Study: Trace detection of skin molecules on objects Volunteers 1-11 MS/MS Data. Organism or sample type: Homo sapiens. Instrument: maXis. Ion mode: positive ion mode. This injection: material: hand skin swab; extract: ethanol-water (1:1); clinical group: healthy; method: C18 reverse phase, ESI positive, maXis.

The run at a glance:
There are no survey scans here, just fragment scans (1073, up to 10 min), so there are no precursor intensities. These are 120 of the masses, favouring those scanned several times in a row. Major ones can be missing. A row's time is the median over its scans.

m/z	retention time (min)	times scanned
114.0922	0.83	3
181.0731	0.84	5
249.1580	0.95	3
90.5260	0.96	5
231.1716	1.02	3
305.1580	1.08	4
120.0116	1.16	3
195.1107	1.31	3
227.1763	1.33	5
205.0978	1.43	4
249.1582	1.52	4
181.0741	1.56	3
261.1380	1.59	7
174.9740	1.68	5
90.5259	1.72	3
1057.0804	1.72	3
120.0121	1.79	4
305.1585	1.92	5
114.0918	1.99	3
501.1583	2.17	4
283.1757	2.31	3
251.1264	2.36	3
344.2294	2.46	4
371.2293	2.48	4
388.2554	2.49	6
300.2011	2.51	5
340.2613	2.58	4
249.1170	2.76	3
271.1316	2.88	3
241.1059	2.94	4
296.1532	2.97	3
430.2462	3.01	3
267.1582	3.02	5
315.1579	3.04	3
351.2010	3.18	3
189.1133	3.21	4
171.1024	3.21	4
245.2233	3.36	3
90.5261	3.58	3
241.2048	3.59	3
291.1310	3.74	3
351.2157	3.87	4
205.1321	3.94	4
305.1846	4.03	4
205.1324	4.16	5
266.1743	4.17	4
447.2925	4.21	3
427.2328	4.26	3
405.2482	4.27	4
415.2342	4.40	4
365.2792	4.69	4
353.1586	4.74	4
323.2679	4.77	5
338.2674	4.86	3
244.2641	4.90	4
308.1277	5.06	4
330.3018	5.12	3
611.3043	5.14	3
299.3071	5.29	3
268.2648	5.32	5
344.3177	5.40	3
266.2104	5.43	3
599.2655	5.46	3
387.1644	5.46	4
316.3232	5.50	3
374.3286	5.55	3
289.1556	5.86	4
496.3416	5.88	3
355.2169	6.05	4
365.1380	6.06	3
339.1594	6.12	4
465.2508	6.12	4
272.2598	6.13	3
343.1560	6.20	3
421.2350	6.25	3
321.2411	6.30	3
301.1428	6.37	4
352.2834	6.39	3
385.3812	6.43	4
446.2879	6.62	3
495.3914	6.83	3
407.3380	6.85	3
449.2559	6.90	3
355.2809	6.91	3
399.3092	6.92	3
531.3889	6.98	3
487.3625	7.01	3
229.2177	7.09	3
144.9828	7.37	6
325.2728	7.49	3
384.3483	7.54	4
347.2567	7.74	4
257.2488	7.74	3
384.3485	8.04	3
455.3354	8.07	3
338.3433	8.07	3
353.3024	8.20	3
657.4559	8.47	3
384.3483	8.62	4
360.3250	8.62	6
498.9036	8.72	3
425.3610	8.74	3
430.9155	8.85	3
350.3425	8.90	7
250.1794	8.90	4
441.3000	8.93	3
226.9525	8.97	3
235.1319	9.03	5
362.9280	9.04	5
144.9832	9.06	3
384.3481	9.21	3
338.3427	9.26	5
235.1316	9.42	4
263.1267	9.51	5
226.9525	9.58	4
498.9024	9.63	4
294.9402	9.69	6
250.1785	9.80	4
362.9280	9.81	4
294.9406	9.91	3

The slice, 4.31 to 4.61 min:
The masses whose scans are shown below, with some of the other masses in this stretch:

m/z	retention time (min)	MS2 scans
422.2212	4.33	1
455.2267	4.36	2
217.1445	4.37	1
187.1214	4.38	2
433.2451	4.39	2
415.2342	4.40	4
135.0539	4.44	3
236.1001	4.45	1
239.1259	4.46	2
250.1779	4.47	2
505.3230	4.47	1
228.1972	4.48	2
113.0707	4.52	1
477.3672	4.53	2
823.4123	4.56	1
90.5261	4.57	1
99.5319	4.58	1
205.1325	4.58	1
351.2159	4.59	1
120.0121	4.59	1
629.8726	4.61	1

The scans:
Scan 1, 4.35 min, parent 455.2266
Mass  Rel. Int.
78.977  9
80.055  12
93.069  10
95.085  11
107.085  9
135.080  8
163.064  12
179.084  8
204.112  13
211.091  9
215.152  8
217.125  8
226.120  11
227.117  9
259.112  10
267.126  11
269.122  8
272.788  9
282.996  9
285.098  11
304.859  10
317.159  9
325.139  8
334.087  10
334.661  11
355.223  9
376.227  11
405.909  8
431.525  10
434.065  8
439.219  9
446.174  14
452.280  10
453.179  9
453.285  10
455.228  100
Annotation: Tentative composition C21H36NaO9+. This ion alone may not settle the call.

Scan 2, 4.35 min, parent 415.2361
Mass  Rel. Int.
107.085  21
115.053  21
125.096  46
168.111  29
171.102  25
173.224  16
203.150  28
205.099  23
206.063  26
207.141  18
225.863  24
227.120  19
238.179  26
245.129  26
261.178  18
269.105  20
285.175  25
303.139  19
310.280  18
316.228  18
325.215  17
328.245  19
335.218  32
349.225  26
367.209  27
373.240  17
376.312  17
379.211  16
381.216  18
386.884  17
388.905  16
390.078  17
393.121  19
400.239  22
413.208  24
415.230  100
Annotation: Tentative composition C21H35O8+. This ion alone may not settle the call. Much of the strong signal is not assigned to this ion.

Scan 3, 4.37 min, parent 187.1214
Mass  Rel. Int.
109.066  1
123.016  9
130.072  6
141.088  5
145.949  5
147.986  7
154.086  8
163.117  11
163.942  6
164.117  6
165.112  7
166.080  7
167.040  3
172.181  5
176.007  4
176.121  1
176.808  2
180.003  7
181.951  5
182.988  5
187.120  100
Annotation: Tentative composition C10H16N2Na+. This ion alone may not settle the call.

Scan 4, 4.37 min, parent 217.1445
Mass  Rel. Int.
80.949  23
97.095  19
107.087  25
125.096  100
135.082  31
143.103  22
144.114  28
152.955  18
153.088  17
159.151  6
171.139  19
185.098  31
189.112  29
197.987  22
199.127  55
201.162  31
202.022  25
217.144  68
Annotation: Likely formula C11H20O4 ([M+H]+, ion C11H21O4+).

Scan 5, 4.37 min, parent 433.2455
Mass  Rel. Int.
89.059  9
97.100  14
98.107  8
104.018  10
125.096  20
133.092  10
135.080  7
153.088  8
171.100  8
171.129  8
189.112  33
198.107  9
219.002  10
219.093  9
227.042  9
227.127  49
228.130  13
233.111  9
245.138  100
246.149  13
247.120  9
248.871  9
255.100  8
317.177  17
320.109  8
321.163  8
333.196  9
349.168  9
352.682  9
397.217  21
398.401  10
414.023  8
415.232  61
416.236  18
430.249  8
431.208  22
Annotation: Tentative composition C21H37O9+.
Fragment ions: 415.232 = C21H35O8+ | 317.177 = C19H25O4+ | 245.138 = C12H21O5+ | 227.127 = C12H19O4+ | 189.112 = C9H17O4+ | 135.080 = C9H11O+ | 125.096 = C8H13O+ | 97.100 = C7H13+ | 89.059 = C4H9O2+

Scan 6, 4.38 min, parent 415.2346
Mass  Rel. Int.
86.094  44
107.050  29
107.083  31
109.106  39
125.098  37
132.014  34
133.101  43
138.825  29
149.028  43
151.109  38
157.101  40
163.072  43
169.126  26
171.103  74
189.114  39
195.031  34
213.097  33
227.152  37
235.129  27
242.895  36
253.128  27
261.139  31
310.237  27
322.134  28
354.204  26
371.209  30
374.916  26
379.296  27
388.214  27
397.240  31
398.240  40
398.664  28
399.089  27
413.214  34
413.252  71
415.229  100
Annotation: Tentative composition C21H35O8+. This ion alone may not settle the call. Much of the strong signal is not assigned to this ion.

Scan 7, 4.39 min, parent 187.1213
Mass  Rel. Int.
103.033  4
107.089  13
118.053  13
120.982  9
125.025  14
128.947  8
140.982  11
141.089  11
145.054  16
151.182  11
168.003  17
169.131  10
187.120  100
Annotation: Tentative composition C10H16N2Na+. This ion alone may not settle the call.

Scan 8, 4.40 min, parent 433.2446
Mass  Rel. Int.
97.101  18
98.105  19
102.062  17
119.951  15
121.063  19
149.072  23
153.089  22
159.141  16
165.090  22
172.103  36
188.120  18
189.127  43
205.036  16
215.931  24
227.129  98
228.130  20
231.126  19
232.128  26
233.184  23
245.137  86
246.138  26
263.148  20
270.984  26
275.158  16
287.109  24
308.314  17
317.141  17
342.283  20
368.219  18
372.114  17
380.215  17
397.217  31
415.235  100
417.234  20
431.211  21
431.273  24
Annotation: Tentative composition C21H37O9+. This scan alone may not settle the call.

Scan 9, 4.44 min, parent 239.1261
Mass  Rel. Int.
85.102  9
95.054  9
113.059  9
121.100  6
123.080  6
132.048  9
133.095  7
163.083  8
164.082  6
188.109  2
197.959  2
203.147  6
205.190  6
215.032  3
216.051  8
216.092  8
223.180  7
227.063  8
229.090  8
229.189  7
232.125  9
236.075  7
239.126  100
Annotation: Tentative composition C11H20NaO4+. This ion alone may not settle the call.

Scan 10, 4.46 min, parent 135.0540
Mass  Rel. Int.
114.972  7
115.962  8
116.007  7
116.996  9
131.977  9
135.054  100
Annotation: Tentative composition C5H8N2NaO+. This ion alone may not settle the call.

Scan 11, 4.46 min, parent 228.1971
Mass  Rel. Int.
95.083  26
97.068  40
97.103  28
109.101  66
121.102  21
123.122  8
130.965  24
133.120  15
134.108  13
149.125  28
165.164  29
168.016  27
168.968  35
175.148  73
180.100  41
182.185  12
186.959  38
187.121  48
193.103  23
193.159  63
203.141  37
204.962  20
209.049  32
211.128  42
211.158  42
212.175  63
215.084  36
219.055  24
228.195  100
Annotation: Composition C13H26NO2+; not identified further. Much of the strong signal is not assigned to this ion.

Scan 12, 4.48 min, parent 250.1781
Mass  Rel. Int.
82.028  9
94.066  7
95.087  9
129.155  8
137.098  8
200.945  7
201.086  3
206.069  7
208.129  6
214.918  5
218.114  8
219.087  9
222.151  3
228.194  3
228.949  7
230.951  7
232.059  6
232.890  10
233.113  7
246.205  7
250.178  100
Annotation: Composition C13H25NNaO2+; not identified further. This ion alone may not settle the call.

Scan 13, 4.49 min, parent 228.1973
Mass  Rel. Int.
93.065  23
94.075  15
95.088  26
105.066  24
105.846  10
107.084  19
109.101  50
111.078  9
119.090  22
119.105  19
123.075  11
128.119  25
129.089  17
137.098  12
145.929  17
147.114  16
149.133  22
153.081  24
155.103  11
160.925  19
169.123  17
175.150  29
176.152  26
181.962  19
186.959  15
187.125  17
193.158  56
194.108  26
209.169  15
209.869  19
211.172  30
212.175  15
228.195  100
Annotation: Composition C13H26NO2+; not identified further.

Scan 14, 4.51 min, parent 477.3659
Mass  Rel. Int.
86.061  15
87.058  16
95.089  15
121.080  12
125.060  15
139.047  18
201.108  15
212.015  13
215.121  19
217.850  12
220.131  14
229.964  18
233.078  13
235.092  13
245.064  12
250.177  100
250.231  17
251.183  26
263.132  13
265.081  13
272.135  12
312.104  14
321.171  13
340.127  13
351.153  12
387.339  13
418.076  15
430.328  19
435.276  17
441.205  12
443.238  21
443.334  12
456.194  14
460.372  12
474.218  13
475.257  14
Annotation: Low-mass fragments fit 125.060 C7H9O2+, 86.061 C4H8NO+.

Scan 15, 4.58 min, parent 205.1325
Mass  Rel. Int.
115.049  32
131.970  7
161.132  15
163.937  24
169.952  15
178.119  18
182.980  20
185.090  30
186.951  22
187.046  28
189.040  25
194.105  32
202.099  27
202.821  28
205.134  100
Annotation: Mass differences fit HCN to 178.119. Low-mass fragments fit 161.132 C12H17+.

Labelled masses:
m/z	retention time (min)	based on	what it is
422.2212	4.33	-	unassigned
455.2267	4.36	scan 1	tentatively C21H36NaO9+
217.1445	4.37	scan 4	probably C11H20O4 [M+H]+
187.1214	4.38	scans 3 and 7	tentatively C10H16N2Na+
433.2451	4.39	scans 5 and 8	tentatively C21H37O9+
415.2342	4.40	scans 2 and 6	tentatively C21H35O8+ (the spectrum may be mixed)
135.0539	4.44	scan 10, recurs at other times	tentatively C5H8N2NaO+ (perhaps background, or a peak's tail)
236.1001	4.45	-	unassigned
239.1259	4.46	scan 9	tentatively C11H20NaO4+
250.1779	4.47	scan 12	probably C13H25NNaO2+
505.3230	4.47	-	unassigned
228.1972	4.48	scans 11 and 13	probably C13H26NO2+ (the spectrum may be mixed)
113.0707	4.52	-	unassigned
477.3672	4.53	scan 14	unassigned
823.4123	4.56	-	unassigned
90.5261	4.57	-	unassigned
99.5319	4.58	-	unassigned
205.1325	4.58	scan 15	unassigned
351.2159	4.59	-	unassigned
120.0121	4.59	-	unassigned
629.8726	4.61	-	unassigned